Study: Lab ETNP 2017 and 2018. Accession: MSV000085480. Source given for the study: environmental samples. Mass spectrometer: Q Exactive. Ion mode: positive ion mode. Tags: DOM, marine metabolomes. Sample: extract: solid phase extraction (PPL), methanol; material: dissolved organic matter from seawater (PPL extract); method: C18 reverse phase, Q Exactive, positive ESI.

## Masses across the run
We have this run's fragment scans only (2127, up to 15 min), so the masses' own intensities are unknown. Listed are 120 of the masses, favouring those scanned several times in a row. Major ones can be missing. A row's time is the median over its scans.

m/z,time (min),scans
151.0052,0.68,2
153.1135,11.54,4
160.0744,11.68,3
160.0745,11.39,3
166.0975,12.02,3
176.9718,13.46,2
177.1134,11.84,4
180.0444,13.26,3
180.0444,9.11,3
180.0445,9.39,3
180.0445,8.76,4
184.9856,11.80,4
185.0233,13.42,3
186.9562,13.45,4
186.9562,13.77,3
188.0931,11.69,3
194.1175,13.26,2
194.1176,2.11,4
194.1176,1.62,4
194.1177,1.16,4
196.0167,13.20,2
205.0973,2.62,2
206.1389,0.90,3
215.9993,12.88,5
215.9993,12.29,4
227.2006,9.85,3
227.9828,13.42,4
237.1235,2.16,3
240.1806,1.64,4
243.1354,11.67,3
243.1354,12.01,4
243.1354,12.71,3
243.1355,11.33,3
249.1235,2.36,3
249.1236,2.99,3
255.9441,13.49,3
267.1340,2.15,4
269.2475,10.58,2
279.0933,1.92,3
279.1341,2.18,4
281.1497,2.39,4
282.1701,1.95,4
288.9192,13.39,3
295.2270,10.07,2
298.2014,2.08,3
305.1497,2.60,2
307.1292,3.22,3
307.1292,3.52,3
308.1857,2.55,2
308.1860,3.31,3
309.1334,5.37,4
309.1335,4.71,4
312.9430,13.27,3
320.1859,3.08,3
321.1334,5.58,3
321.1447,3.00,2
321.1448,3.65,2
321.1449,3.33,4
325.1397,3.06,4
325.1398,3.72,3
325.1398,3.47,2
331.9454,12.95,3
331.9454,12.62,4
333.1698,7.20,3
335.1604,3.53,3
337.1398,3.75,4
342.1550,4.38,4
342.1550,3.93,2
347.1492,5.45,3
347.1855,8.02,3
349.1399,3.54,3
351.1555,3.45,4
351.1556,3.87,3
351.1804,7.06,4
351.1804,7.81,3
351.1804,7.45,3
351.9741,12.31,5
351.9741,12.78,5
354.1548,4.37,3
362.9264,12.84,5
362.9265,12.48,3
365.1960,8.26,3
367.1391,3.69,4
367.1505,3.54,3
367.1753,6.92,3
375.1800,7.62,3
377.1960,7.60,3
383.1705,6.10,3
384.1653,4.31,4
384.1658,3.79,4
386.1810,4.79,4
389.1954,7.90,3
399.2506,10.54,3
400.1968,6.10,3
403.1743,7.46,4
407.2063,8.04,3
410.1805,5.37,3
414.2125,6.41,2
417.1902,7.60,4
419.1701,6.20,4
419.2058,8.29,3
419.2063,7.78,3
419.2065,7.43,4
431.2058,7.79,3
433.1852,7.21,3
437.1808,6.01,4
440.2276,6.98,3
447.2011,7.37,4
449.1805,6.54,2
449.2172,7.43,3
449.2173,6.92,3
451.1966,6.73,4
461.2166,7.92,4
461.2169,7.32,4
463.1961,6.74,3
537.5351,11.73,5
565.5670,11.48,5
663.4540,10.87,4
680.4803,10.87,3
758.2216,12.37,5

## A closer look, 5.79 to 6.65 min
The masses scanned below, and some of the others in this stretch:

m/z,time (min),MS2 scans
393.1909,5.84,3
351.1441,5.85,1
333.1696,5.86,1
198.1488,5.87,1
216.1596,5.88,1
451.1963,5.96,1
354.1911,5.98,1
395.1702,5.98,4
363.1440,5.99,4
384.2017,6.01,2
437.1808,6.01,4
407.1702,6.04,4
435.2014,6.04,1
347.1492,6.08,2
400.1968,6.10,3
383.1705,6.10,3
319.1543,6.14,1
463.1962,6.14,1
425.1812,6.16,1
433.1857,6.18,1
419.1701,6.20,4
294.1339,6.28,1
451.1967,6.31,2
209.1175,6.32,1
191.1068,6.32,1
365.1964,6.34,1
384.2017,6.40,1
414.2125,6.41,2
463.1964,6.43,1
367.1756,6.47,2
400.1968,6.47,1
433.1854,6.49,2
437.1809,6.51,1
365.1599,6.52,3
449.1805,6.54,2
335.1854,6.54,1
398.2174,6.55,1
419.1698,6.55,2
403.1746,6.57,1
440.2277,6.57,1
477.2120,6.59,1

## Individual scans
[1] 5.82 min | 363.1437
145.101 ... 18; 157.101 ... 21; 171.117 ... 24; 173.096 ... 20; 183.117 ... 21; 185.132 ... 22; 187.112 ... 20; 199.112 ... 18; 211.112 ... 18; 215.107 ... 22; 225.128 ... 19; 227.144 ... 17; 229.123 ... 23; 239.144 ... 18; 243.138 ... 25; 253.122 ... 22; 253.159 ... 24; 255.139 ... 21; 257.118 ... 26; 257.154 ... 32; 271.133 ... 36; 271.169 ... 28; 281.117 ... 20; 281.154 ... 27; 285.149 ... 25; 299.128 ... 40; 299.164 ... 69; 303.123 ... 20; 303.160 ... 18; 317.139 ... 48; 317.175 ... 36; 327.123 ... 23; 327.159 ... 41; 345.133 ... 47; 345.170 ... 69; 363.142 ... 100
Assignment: Composition C19H23O7+; not identified further. Confidence 0.99.
Peak assignments: 145.101 = C11H13+ | 157.101 = C12H13+ | 171.117 = C13H15+ loss of C6H8O7 | 173.096 = C12H13O+ loss of C7H10O6 | 183.117 = C14H15+ loss of C5H8O7 | 185.132 = C14H17+ loss of C5H6O7 | 187.112 = C13H15O+ loss of C6H8O6 | 199.112 = C14H15O+ loss of C5H8O6 | 211.112 = C15H15O+ loss of C4H8O6 | 215.107 = C14H15O2+ loss of C5H8O5 | 225.128 = C16H17O+ loss of C3H6O6 | 227.144 = C16H19O+ loss of C3H4O6 | 229.123 = C15H17O2+ loss of C4H6O5 | 239.144 = C17H19O+ loss of C2H4O6 | 243.138 = C16H19O2+ loss of C3H4O5 | 253.122 = C17H17O2+ loss of C2H6O5 | 255.139 = C17H19O2+ loss of C2H4O5 | 257.118 = C16H17O3+ loss of C3H6O4 | 257.154 = C17H21O2+ loss of C2H2O5 | 271.133 = C17H19O3+ loss of C2H4O4 | 281.117 = C18H17O3+ | 285.149 = C18H21O3+ loss of CH2O4 | 299.128 = C18H19O4+ loss of CH2O2 + H2O | 303.123 = C17H19O5+ loss of C2H4O2 | 317.139 = C18H21O5+ loss of CH2O2 | 327.123 = C19H19O5+ loss of 2 H2O | 345.133 = C19H21O6+ loss of H2O | 363.142 = precursor

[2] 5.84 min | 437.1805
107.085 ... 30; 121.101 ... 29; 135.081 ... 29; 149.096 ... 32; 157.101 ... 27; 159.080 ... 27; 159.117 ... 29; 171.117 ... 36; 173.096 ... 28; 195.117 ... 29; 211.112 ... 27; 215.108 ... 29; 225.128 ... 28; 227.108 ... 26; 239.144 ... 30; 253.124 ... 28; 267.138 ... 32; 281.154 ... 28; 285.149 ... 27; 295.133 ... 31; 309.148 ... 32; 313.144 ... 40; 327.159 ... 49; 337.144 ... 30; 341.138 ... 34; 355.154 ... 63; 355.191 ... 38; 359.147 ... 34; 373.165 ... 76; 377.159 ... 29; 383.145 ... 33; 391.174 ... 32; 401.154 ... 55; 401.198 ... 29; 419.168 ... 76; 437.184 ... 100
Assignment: Likely formula C22H28O9 ([M+H]+, ion C22H29O9+). Confidence 0.85.
Peak assignments: 107.085 = C8H11+ | 121.101 = C9H13+ | 135.081 = C9H11O+ | 149.096 = C10H13O+ | 157.101 = C12H13+ | 159.080 = C11H11O+ | 159.117 = C12H15+ | 171.117 = C13H15+ | 173.096 = C12H13O+ | 195.117 = C15H15+ | 211.112 = C15H15O+ | 215.108 = C14H15O2+ | 225.128 = C16H17O+ | 239.144 = C17H19O+ loss of C5H10O8 | 267.138 = C18H19O2+ loss of C4H10O7 | 281.154 = C19H21O2+ loss of C3H8O7 | 285.149 = C18H21O3+ loss of C4H8O6 | 295.133 = C19H19O3+ | 309.148 = C20H21O3+ | 313.144 = C19H21O4+ loss of C3H8O5 | 327.159 = C20H23O4+ loss of C2H6O5 | 337.144 = C21H21O4+ | 341.138 = C20H21O5+ | 355.154 = C21H23O5+ | 373.165 = C21H25O6+ loss of CH2O2 + H2O | 377.159 = C20H25O7+ loss of C2H4O2 | 437.184 = precursor

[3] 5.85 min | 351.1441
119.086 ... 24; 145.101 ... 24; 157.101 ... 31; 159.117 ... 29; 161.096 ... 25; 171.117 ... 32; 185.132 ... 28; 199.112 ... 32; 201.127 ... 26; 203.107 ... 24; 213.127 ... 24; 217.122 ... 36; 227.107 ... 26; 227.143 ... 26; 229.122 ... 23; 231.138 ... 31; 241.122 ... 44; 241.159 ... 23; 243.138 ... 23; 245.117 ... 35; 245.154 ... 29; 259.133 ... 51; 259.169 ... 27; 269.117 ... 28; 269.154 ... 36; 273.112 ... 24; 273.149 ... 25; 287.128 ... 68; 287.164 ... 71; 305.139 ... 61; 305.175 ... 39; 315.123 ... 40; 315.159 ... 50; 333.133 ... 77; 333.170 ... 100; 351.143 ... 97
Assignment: Likely formula C18H22O7 ([M+H]+, ion C18H23O7+). Confidence 0.87.
Peak assignments: 119.086 = C9H11+ | 145.101 = C11H13+ | 157.101 = C12H13+ loss of C6H10O7 | 159.117 = C12H15+ loss of C6H8O7 | 161.096 = C11H13O+ loss of C7H10O6 | 171.117 = C13H15+ loss of C5H8O7 | 185.132 = C14H17+ loss of C4H6O7 | 199.112 = C14H15O+ loss of C4H8O6 | 201.127 = C14H17O+ loss of C4H6O6 | 203.107 = C13H15O2+ loss of C5H8O5 | 213.127 = C15H17O+ loss of C3H6O6 | 217.122 = C14H17O2+ loss of C4H6O5 | 227.107 = C15H15O2+ loss of C3H8O5 | 227.143 = C16H19O+ loss of C2H4O6 | 229.122 = C15H17O2+ loss of C3H6O5 | 231.138 = C15H19O2+ loss of C3H4O5 | 241.122 = C16H17O2+ loss of C2H6O5 | 243.138 = C16H19O2+ loss of C2H4O5 | 245.117 = C15H17O3+ loss of C3H6O4 | 245.154 = C16H21O2+ loss of C2H2O5 | 259.133 = C16H19O3+ loss of C2H4O4 | 269.117 = C17H17O3+ | 273.112 = C16H17O4+ loss of C2H6O3 | 273.149 = C17H21O3+ loss of CH2O4 | 287.128 = C17H19O4+ loss of CH2O2 + H2O | 305.139 = C17H21O5+ loss of CH2O2 | 315.123 = C18H19O5+ loss of 2 H2O | 333.133 = C18H21O6+ loss of H2O | 351.143 = precursor

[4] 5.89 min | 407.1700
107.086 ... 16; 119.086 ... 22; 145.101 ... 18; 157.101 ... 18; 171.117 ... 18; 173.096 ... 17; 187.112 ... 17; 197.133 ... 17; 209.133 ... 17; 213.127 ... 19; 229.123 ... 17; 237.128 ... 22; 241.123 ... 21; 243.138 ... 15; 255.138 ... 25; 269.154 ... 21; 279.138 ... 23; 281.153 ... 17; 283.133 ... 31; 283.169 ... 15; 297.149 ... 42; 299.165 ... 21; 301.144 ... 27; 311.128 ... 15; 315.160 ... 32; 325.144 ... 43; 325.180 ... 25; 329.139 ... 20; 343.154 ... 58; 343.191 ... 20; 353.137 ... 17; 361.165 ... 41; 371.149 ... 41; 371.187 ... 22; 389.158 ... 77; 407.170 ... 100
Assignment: Likely formula C21H26O8 ([M+H]+, ion C21H27O8+). Confidence 0.85.
Peak assignments: 107.086 = C8H11+ | 119.086 = C9H11+ | 145.101 = C11H13+ | 157.101 = C12H13+ | 171.117 = C13H15+ | 173.096 = C12H13O+ | 187.112 = C13H15O+ | 197.133 = C15H17+ | 209.133 = C16H17+ loss of C5H10O8 | 213.127 = C15H17O+ loss of C6H10O7 | 229.123 = C15H17O2+ loss of C6H10O6 | 237.128 = C17H17O+ loss of C4H10O7 | 241.123 = C16H17O2+ loss of C5H10O6 | 243.138 = C16H19O2+ loss of C5H8O6 | 255.138 = C17H19O2+ loss of C4H8O6 | 269.154 = C18H21O2+ loss of C3H6O6 | 279.138 = C19H19O2+ | 281.153 = C19H21O2+ loss of C2H6O6 | 283.133 = C18H19O3+ loss of C3H8O5 | 283.169 = C19H23O2+ loss of C2H4O6 | 297.149 = C19H21O3+ loss of C2H6O5 | 299.165 = C19H23O3+ loss of C2H4O5 | 301.144 = C18H21O4+ loss of C3H6O4 | 311.128 = C19H19O4+ | 315.160 = C19H23O4+ loss of C2H4O4 | 325.144 = C20H21O4+ | 329.139 = C19H21O5+ loss of C2H6O3 | 343.154 = C20H23O5+ loss of CH2O2 + H2O | 361.165 = C20H25O6+ loss of CH2O2 | 371.149 = C21H23O6+ loss of 2 H2O | 407.170 = precursor

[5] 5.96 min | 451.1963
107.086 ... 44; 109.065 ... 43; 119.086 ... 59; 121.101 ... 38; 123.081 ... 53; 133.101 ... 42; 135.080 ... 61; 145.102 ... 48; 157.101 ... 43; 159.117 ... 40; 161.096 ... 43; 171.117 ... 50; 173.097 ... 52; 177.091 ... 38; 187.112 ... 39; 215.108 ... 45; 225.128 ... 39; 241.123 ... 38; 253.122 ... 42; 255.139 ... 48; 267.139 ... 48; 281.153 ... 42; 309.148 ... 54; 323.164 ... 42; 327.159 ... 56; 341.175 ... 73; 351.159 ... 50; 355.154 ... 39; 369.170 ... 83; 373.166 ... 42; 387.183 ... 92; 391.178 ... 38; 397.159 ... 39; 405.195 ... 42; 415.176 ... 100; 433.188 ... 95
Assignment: Likely formula C23H30O9 ([M+H]+, ion C23H31O9+). Confidence 0.79.
Peak assignments: 107.086 = C8H11+ | 109.065 = C7H9O+ | 119.086 = C9H11+ | 121.101 = C9H13+ | 123.081 = C8H11O+ | 133.101 = C10H13+ | 135.080 = C9H11O+ | 145.102 = C11H13+ | 157.101 = C12H13+ | 159.117 = C12H15+ | 161.096 = C11H13O+ | 171.117 = C13H15+ | 173.097 = C12H13O+ | 177.091 = C11H13O2+ | 187.112 = C13H15O+ | 215.108 = C14H15O2+ | 225.128 = C16H17O+ | 241.123 = C16H17O2+ | 253.122 = C17H17O2+ loss of C6H14O7 | 255.139 = C17H19O2+ loss of C6H12O7 | 309.148 = C20H21O3+ | 323.164 = C21H23O3+ | 327.159 = C20H23O4+ loss of C3H8O5 | 341.175 = C21H25O4+ loss of C2H6O5 | 351.159 = C22H23O4+ | 355.154 = C21H23O5+ | 369.170 = C22H25O5+ | 373.166 = C21H25O6+ loss of C2H6O3 | 415.176 = C23H27O7+ loss of 2 H2O

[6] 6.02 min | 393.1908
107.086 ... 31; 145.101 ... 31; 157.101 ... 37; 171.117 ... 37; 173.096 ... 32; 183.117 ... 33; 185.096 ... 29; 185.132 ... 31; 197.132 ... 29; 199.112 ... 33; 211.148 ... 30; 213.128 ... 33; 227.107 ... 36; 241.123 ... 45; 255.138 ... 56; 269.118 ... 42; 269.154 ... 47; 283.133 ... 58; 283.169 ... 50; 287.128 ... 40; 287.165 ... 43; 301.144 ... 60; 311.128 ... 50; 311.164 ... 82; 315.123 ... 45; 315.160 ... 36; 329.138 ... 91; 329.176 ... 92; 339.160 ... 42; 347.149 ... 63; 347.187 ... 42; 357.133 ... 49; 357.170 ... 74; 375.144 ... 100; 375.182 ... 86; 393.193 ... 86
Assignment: Likely formula C21H28O7 ([M+H]+, ion C21H29O7+). Confidence 0.89.
Peak assignments: 107.086 = C8H11+ | 145.101 = C11H13+ | 157.101 = C12H13+ | 171.117 = C13H15+ | 173.096 = C12H13O+ | 183.117 = C14H15+ | 185.096 = C13H13O+ | 185.132 = C14H17+ | 197.132 = C15H17+ loss of C6H12O7 | 199.112 = C14H15O+ loss of C7H14O6 | 211.148 = C16H19+ loss of C5H10O7 | 213.128 = C15H17O+ loss of C6H12O6 | 227.107 = C15H15O2+ loss of C6H14O5 | 241.123 = C16H17O2+ loss of C5H12O5 | 255.138 = C17H19O2+ loss of C4H10O5 | 269.154 = C18H21O2+ loss of C3H8O5 | 283.133 = C18H19O3+ | 283.169 = C19H23O2+ loss of C2H6O5 | 287.128 = C17H19O4+ loss of C4H10O3 | 287.165 = C18H23O3+ loss of C3H6O4 | 301.144 = C18H21O4+ loss of C3H8O3 | 311.128 = C19H19O4+ | 311.164 = C20H23O3+ | 315.123 = C18H19O5+ | 315.160 = C19H23O4+ loss of C2H6O3 | 329.138 = C19H21O5+ | 329.176 = C20H25O4+ loss of CH2O2 + H2O | 339.160 = C21H23O4+ loss of 3 H2O | 347.149 = C19H23O6+ loss of C2H6O | 347.187 = C20H27O5+ loss of CH2O2 | 357.170 = C21H25O5+ loss of 2 H2O | 375.182 = C21H27O6+ loss of H2O | 393.193 = precursor

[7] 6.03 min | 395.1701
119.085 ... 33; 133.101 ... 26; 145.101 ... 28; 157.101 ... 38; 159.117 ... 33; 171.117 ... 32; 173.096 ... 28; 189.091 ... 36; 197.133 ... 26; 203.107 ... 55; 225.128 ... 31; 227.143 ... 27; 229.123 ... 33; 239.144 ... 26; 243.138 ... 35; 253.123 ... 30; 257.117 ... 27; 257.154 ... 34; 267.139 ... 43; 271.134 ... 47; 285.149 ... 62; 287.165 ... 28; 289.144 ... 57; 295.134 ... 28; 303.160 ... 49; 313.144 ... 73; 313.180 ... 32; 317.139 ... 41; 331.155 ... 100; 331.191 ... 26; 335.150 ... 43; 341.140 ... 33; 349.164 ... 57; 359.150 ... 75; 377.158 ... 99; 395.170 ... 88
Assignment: Likely formula C20H26O8 ([M+H]+, ion C20H27O8+). Confidence 0.90.
Peak assignments: 119.085 = C9H11+ | 133.101 = C10H13+ | 145.101 = C11H13+ | 157.101 = C12H13+ | 159.117 = C12H15+ | 171.117 = C13H15+ | 173.096 = C12H13O+ | 189.091 = C12H13O2+ | 197.133 = C15H17+ loss of C5H10O8 | 203.107 = C13H15O2+ loss of C7H12O6 | 225.128 = C16H17O+ loss of C4H10O7 | 227.143 = C16H19O+ loss of C4H8O7 | 229.123 = C15H17O2+ loss of C5H10O6 | 239.144 = C17H19O+ loss of C3H8O7 | 243.138 = C16H19O2+ loss of C4H8O6 | 253.123 = C17H17O2+ | 257.117 = C16H17O3+ loss of C4H10O5 | 257.154 = C17H21O2+ loss of C3H6O6 | 267.139 = C18H19O2+ | 271.134 = C17H19O3+ loss of C3H8O5 | 285.149 = C18H21O3+ loss of C2H6O5 | 287.165 = C18H23O3+ loss of C2H4O5 | 289.144 = C17H21O4+ loss of C3H6O4 | 303.160 = C18H23O4+ loss of C2H4O4 | 313.144 = C19H21O4+ | 317.139 = C18H21O5+ loss of C2H6O3 | 331.155 = C19H23O5+ loss of CH2O2 + H2O | 335.150 = C18H23O6+ loss of C2H4O2 | 341.140 = C20H21O5+ loss of 3 H2O | 349.164 = C19H25O6+ loss of CH2O2 | 359.150 = C20H23O6+ loss of 2 H2O | 395.170 = precursor

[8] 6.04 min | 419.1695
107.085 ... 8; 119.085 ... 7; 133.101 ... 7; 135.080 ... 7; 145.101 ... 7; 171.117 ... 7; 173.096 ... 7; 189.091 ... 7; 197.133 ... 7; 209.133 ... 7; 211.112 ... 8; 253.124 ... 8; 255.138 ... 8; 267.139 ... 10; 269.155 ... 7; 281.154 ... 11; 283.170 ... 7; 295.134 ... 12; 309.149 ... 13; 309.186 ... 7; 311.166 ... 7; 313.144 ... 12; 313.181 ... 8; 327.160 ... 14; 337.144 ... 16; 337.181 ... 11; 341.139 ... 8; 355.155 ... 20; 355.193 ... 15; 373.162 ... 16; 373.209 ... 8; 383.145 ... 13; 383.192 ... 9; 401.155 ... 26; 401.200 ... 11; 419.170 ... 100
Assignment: Ion formula probably C22H27O8+. Confidence 0.73.
Peak assignments: 107.085 = C8H11+ | 119.085 = C9H11+ | 133.101 = C10H13+ | 135.080 = C9H11O+ | 145.101 = C11H13+ | 171.117 = C13H15+ | 173.096 = C12H13O+ | 189.091 = C12H13O2+ | 197.133 = C15H17+ | 209.133 = C16H17+ | 211.112 = C15H15O+ | 255.138 = C17H19O2+ loss of C5H8O6 | 267.139 = C18H19O2+ loss of C4H8O6 | 269.155 = C18H21O2+ loss of C4H6O6 | 281.154 = C19H21O2+ loss of C3H6O6 | 283.170 = C19H23O2+ loss of C3H4O6 | 295.134 = C19H19O3+ loss of C3H8O5 | 309.149 = C20H21O3+ loss of C2H6O5 | 313.144 = C19H21O4+ loss of C3H6O4 | 327.160 = C20H23O4+ loss of C2H4O4 | 337.144 = C21H21O4+ | 341.139 = C20H21O5+ loss of C2H6O3 | 355.155 = C21H23O5+ loss of CH2O2 + H2O | 419.170 = precursor

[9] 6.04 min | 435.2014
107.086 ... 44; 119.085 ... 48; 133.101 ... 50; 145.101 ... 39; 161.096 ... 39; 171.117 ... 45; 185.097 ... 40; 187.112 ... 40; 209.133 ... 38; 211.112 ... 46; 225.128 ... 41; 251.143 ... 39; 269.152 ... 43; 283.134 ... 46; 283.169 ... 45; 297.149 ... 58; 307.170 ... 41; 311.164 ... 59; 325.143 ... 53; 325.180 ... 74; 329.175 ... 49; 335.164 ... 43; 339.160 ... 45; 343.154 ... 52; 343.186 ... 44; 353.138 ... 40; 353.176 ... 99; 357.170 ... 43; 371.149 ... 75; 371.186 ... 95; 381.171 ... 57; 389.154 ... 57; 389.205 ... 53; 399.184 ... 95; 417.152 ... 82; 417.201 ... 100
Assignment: Ion formula probably C23H31O8+. Confidence 0.79.
Peak assignments: 107.086 = C8H11+ | 119.085 = C9H11+ | 133.101 = C10H13+ | 145.101 = C11H13+ | 161.096 = C11H13O+ | 171.117 = C13H15+ | 185.097 = C13H13O+ | 187.112 = C13H15O+ | 209.133 = C16H17+ | 211.112 = C15H15O+ | 225.128 = C16H17O+ | 251.143 = C18H19O+ loss of C5H12O7 | 283.134 = C18H19O3+ loss of C5H12O5 | 283.169 = C19H23O2+ loss of C4H8O6 | 297.149 = C19H21O3+ loss of C4H10O5 | 307.170 = C21H23O2+ | 311.164 = C20H23O3+ loss of C3H8O5 | 325.143 = C20H21O4+ | 325.180 = C21H25O3+ loss of C2H6O5 | 329.175 = C20H25O4+ loss of C3H6O4 | 335.164 = C22H23O3+ | 339.160 = C21H23O4+ | 343.154 = C20H23O5+ loss of C3H8O3 | 353.138 = C21H21O5+ | 353.176 = C22H25O4+ | 357.170 = C21H25O5+ loss of C2H6O3 | 371.149 = C21H23O6+ | 371.186 = C22H27O5+ loss of CH2O2 + H2O | 381.171 = C23H25O5+ loss of 3 H2O

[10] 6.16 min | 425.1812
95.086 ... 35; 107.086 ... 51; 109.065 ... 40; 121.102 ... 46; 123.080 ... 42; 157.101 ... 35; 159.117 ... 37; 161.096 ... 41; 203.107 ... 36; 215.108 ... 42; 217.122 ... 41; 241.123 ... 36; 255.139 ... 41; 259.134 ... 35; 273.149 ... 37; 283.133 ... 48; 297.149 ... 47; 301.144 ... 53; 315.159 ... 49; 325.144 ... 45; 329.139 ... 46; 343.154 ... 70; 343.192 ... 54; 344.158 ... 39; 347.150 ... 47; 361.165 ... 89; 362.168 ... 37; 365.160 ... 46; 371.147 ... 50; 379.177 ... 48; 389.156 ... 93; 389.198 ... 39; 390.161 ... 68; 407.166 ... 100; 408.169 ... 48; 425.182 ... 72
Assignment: Likely formula C21H28O9 ([M+H]+, ion C21H29O9+). Confidence 0.89. Likely class: Prenol lipids.
Peak assignments: 95.086 = C7H11+ | 107.086 = C8H11+ | 109.065 = C7H9O+ | 121.102 = C9H13+ | 123.080 = C8H11O+ | 157.101 = C12H13+ | 159.117 = C12H15+ | 161.096 = C11H13O+ | 203.107 = C13H15O2+ | 215.108 = C14H15O2+ | 217.122 = C14H17O2+ | 241.123 = C16H17O2+ loss of C5H12O7 | 259.134 = C16H19O3+ loss of C5H10O6 | 273.149 = C17H21O3+ loss of C4H8O6 | 283.133 = C18H19O3+ | 297.149 = C19H21O3+ | 301.144 = C18H21O4+ loss of C3H8O5 | 315.159 = C19H23O4+ loss of C2H6O5 | 325.144 = C20H21O4+ | 329.139 = C19H21O5+ | 343.154 = C20H23O5+ | 347.150 = C19H23O6+ loss of C2H6O3 | 361.165 = C20H25O6+ loss of CH2O2 + H2O | 365.160 = C19H25O7+ loss of C2H4O2 | 425.182 = precursor

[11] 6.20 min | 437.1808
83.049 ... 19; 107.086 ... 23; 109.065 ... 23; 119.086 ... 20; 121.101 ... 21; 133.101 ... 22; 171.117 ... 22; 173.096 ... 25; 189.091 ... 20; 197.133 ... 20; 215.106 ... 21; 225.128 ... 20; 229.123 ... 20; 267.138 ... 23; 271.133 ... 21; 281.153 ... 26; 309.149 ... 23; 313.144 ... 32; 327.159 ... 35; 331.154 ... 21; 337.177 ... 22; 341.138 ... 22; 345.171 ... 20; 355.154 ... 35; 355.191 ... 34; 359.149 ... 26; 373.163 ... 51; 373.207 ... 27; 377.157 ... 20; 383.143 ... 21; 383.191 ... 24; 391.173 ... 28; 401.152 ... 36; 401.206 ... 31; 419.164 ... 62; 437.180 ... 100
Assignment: Likely formula C22H28O9 ([M+H]+, ion C22H29O9+). This scan alone may not settle the call. Confidence 0.84.
Peak assignments: 83.049 = C5H7O+ | 107.086 = C8H11+ | 109.065 = C7H9O+ | 119.086 = C9H11+ | 121.101 = C9H13+ | 133.101 = C10H13+ | 171.117 = C13H15+ | 173.096 = C12H13O+ | 189.091 = C12H13O2+ | 197.133 = C15H17+ | 215.106 = C14H15O2+ | 225.128 = C16H17O+ | 229.123 = C15H17O2+ | 267.138 = C18H19O2+ loss of C4H10O7 | 271.133 = C17H19O3+ loss of C5H10O6 | 281.153 = C19H21O2+ loss of C3H8O7 | 309.149 = C20H21O3+ | 313.144 = C19H21O4+ loss of C3H8O5 | 327.159 = C20H23O4+ loss of C2H6O5 | 331.154 = C19H23O5+ loss of C3H6O4 | 341.138 = C20H21O5+ | 345.171 = C20H25O5+ loss of C2H4O4 | 355.154 = C21H23O5+ | 359.149 = C20H23O6+ loss of C2H6O3 | 437.180 = precursor

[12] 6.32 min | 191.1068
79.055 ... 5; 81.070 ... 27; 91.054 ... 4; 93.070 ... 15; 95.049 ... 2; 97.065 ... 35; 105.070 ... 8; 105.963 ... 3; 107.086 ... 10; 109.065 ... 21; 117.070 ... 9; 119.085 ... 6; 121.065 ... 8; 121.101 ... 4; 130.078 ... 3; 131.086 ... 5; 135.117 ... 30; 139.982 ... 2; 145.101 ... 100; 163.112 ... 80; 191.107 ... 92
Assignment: Composition C12H15O2+; not identified further. Confidence 1.00.
Peak assignments: 79.055 = C6H7+ loss of C6H8O2 | 81.070 = C6H9+ loss of C6H6O2 | 93.070 = C7H9+ loss of C5H6O2 | 97.065 = C6H9O+ loss of C6H6O | 105.070 = C8H9+ loss of C4H6O2 | 107.086 = C8H11+ loss of C4H4O2 | 109.065 = C7H9O+ loss of C5H6O | 117.070 = C9H9+ loss of C3H6O2 | 119.085 = C9H11+ loss of C3H4O2 | 121.065 = C8H9O+ loss of C4H6O | 131.086 = C10H11+ loss of C2H4O2 | 135.117 = C10H15+ loss of C2O2 | 145.101 = C11H13+ loss of CH2O2 | 163.112 = C11H15O+ loss of CO | 191.107 = precursor

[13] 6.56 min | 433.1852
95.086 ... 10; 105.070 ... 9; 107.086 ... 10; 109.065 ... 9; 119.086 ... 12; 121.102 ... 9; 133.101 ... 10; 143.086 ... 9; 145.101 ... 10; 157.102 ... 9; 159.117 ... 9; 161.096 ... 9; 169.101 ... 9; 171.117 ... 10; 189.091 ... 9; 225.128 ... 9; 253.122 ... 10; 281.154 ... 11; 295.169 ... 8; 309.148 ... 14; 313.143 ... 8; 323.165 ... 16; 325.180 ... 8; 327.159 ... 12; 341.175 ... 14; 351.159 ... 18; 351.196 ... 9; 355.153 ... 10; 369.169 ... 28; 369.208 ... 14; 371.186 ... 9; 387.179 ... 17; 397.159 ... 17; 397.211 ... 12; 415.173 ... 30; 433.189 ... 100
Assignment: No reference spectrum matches. Formula: undetermined. Losses from the precursor: CH2O2 to 387.179, CH2O2 + H2O to 369.169, C6H12O6 to 253.122. Low-mass fragments fit 171.117 C13H15+, 169.101 C13H13+, 159.117 C12H15+, 157.102 C12H13+, 145.101 C11H13+, 143.086 C11H11+, 133.101 C10H13+, 121.102 C9H13+, 119.086 C9H11+, 109.065 C7H9O+, 107.086 C8H11+, 105.070 C8H9+, 95.086 C7H11+.

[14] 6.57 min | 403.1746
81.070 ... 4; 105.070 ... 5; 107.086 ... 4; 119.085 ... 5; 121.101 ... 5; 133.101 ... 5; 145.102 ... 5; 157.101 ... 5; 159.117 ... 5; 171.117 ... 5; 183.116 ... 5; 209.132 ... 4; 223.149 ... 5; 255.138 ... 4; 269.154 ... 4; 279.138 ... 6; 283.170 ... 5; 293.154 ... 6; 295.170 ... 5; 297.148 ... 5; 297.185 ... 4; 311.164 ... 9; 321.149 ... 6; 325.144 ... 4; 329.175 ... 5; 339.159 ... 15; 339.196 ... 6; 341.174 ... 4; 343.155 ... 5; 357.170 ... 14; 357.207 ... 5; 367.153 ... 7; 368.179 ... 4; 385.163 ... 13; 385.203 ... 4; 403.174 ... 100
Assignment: Composition C22H27O7+; not identified further. This scan alone may not settle the call. Confidence 0.92.
Peak assignments: 81.070 = C6H9+ | 105.070 = C8H9+ | 107.086 = C8H11+ | 119.085 = C9H11+ | 121.101 = C9H13+ | 133.101 = C10H13+ | 145.102 = C11H13+ | 157.101 = C12H13+ | 159.117 = C12H15+ | 171.117 = C13H15+ | 183.116 = C14H15+ | 209.132 = C16H17+ loss of C6H10O7 | 223.149 = C17H19+ loss of C5H8O7 | 255.138 = C17H19O2+ loss of C5H8O5 | 269.154 = C18H21O2+ loss of C4H6O5 | 279.138 = C19H19O2+ loss of C3H8O5 | 283.170 = C19H23O2+ loss of C3H4O5 | 293.154 = C20H21O2+ loss of C2H6O5 | 295.170 = C20H23O2+ loss of C2H4O5 | 297.148 = C19H21O3+ loss of C3H6O4 | 297.185 = C20H25O2+ loss of C2H2O5 | 311.164 = C20H23O3+ loss of C2H4O4 | 321.149 = C21H21O3+ | 325.144 = C20H21O4+ loss of C2H6O3 | 329.175 = C20H25O4+ loss of C2H2O3 | 339.159 = C21H23O4+ loss of CH2O2 + H2O | 341.174 = C21H25O4+ loss of CH2O3 | 343.155 = C20H23O5+ loss of C2H4O2 | 357.170 = C21H25O5+ loss of CH2O2 | 367.153 = C22H23O5+ loss of 2 H2O | 403.174 = precursor

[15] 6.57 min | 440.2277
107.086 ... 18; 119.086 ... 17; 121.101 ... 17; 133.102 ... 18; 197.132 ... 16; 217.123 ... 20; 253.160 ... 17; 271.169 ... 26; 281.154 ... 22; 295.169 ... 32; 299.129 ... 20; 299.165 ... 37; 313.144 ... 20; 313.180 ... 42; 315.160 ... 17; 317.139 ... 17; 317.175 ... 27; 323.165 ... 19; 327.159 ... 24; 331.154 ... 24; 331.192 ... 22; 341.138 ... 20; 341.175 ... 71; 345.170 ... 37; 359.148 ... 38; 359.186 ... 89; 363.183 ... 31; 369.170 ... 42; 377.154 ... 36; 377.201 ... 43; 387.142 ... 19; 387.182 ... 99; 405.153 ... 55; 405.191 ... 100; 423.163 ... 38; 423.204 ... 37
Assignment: Likely formula C22H30O8 ([M+NH4]+, ion C22H34NO8+). Confidence 0.95.
Peak assignments: 107.086 = C8H11+ | 119.086 = C9H11+ | 121.101 = C9H13+ | 133.102 = C10H13+ | 197.132 = C15H17+ | 217.123 = C14H17O2+ | 271.169 = C18H23O2+ loss of C4H11NO6 | 281.154 = C19H21O2+ | 295.169 = C20H23O2+ | 299.165 = C19H23O3+ | 313.144 = C19H21O4+ | 313.180 = C20H25O3+ | 315.160 = C19H23O4+ | 317.175 = C19H25O4+ loss of C3H9NO4 | 323.165 = C21H23O3+ | 327.159 = C20H23O4+ | 331.154 = C19H23O5+ | 331.192 = C20H27O4+ loss of C2H7NO4 | 341.138 = C20H21O5+ | 341.175 = C21H25O4+ | 345.170 = C20H25O5+ | 359.148 = C20H23O6+ | 359.186 = C21H27O5+ | 369.170 = C22H25O5+ | 387.182 = C22H27O6+ loss of 2 H2O + NH3 | 405.191 = C22H29O7+ loss of H2O + NH3

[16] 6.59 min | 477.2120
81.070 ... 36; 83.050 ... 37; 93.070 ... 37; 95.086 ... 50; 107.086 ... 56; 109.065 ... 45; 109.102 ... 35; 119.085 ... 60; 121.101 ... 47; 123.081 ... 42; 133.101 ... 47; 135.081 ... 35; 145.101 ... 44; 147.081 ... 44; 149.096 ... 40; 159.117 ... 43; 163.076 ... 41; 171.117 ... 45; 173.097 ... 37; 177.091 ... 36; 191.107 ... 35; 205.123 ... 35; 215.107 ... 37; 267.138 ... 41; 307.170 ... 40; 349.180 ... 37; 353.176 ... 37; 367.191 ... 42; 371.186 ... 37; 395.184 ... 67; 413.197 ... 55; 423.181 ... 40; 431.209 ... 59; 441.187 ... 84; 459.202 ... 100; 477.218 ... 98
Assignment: Likely formula C25H32O9 ([M+H]+, ion C25H33O9+). Confidence 0.84.
Peak assignments: 81.070 = C6H9+ | 83.050 = C5H7O+ | 93.070 = C7H9+ | 95.086 = C7H11+ | 107.086 = C8H11+ | 109.065 = C7H9O+ | 109.102 = C8H13+ | 119.085 = C9H11+ | 121.101 = C9H13+ | 123.081 = C8H11O+ | 133.101 = C10H13+ | 135.081 = C9H11O+ | 145.101 = C11H13+ | 147.081 = C10H11O+ | 149.096 = C10H13O+ | 159.117 = C12H15+ | 163.076 = C10H11O2+ | 171.117 = C13H15+ | 173.097 = C12H13O+ | 177.091 = C11H13O2+ | 191.107 = C12H15O2+ | 205.123 = C13H17O2+ | 215.107 = C14H15O2+ | 267.138 = C18H19O2+ | 307.170 = C21H23O2+ loss of C4H10O7 | 349.180 = C23H25O3+ | 353.176 = C22H25O4+ loss of C3H8O5 | 367.191 = C23H27O4+ loss of C2H6O5 | 371.186 = C22H27O5+ loss of C3H6O4 | 413.197 = C24H29O6+ loss of CH2O2 + H2O | 423.181 = C25H27O6+ loss of 3 H2O | 459.202 = C25H31O8+ loss of H2O | 477.218 = precursor

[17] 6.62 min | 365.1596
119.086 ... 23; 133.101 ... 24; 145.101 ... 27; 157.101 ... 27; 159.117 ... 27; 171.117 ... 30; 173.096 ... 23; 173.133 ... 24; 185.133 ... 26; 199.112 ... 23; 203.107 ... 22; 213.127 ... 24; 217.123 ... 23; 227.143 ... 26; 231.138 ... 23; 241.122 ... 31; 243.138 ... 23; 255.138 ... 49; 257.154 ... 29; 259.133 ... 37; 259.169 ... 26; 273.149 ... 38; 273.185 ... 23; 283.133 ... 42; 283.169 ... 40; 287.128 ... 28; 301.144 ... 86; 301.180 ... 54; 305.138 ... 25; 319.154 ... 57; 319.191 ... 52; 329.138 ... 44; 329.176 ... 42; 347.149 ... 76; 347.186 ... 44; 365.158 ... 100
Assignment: Likely formula C19H24O7 ([M+H]+, ion C19H25O7+). Confidence 0.87.
Peak assignments: 119.086 = C9H11+ | 133.101 = C10H13+ | 145.101 = C11H13+ | 157.101 = C12H13+ | 159.117 = C12H15+ | 171.117 = C13H15+ loss of C6H10O7 | 173.096 = C12H13O+ loss of C7H12O6 | 173.133 = C13H17+ loss of C6H8O7 | 185.133 = C14H17+ loss of C5H8O7 | 199.112 = C14H15O+ loss of C5H10O6 | 203.107 = C13H15O2+ loss of C6H10O5 | 213.127 = C15H17O+ loss of C4H8O6 | 217.123 = C14H17O2+ loss of C5H8O5 | 227.143 = C16H19O+ loss of C3H6O6 | 231.138 = C15H19O2+ loss of C4H6O5 | 241.122 = C16H17O2+ loss of C3H8O5 | 243.138 = C16H19O2+ loss of C3H6O5 | 255.138 = C17H19O2+ loss of C2H6O5 | 257.154 = C17H21O2+ loss of C2H4O5 | 259.133 = C16H19O3+ loss of C3H6O4 | 259.169 = C17H23O2+ loss of C2H2O5 | 273.149 = C17H21O3+ loss of C2H4O4 | 283.133 = C18H19O3+ | 287.128 = C17H19O4+ loss of C2H6O3 | 301.144 = C18H21O4+ loss of CH2O2 + H2O | 305.138 = C17H21O5+ loss of C2H4O2 | 319.154 = C18H23O5+ loss of CH2O2 | 329.138 = C19H21O5+ loss of 2 H2O | 347.149 = C19H23O6+ loss of H2O | 365.158 = precursor

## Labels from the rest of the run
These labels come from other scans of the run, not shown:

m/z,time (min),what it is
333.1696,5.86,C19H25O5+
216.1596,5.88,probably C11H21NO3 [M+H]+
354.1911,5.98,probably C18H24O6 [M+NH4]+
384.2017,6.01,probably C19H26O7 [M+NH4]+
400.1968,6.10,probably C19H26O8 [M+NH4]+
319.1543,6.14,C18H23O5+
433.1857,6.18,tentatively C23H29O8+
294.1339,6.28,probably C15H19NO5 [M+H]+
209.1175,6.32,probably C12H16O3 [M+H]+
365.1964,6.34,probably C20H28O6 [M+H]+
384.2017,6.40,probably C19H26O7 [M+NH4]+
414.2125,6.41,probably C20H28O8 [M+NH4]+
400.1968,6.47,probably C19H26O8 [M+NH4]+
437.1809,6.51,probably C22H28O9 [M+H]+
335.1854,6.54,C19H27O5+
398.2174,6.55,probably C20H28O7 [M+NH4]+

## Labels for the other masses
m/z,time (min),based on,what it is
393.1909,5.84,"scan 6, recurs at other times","probably C21H28O7 [M+H]+ (perhaps background, or a peak's tail)"
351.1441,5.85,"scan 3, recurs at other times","probably C18H22O7 [M+H]+ (perhaps background, or a peak's tail)"
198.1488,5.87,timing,probably [M+H-H2O]+ of the molecule that gives 216.1596 (C11H21NO3)
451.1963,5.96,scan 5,probably C23H30O9 [M+H]+
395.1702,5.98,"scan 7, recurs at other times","probably C20H26O8 [M+H]+ (perhaps background, or a peak's tail)"
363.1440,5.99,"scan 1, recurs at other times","C19H23O7+ (perhaps background, or a peak's tail)"
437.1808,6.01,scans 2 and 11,probably C22H28O9 [M+H]+
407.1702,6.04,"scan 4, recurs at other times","probably C21H26O8 [M+H]+ (perhaps background, or a peak's tail)"
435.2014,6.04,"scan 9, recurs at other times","tentatively C23H31O8+ (perhaps background, or a peak's tail)"
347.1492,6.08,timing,probably [M+H-2H2O]+ of the molecule that gives 400.1968 (C19H26O8)
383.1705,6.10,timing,probably [M+H]+ of the molecule that gives 400.1968 (C19H26O8)
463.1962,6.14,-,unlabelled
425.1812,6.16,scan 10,probably C21H28O9 [M+H]+
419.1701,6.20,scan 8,tentatively C22H27O8+
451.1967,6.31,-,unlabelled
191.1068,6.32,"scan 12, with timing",probably [M+H-H2O]+ of the molecule that gives 209.1175 (C12H16O3)
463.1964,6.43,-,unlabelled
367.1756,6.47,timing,probably [M+H]+ of the molecule that gives 384.2017 (C19H26O7)
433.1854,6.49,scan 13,unlabelled
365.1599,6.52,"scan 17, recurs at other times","probably C19H24O7 [M+H]+ (perhaps background, or a peak's tail)"
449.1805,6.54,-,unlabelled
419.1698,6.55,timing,probably [M+H-H2O]+ of the molecule that gives 437.1809 (C22H28O9)
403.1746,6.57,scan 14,probably C22H27O7+
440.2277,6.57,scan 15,probably C22H30O8 [M+NH4]+
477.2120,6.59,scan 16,probably C25H32O9 [M+H]+

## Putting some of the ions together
- At 5.88 min, 2 masses probably come from one molecule, C11H21NO3: 216.1596 [M+H]+ and 198.1488 [M+H-H2O]+.
- At 6.10 min, 3 masses probably come from one molecule, C19H26O8: 400.1968 [M+NH4]+, 383.1705 [M+H]+ and 347.1492 [M+H-2H2O]+.
- At 6.32 min, 2 masses probably come from one molecule, C12H16O3: 209.1175 [M+H]+ and 191.1068 [M+H-H2O]+.
- At 6.40 min, 2 masses probably come from one molecule, C19H26O7: 384.2017 [M+NH4]+ and 367.1756 [M+H]+.
- At 6.51 min, 2 masses probably come from one molecule, C22H28O9: 437.1809 [M+H]+ and 419.1698 [M+H-H2O]+.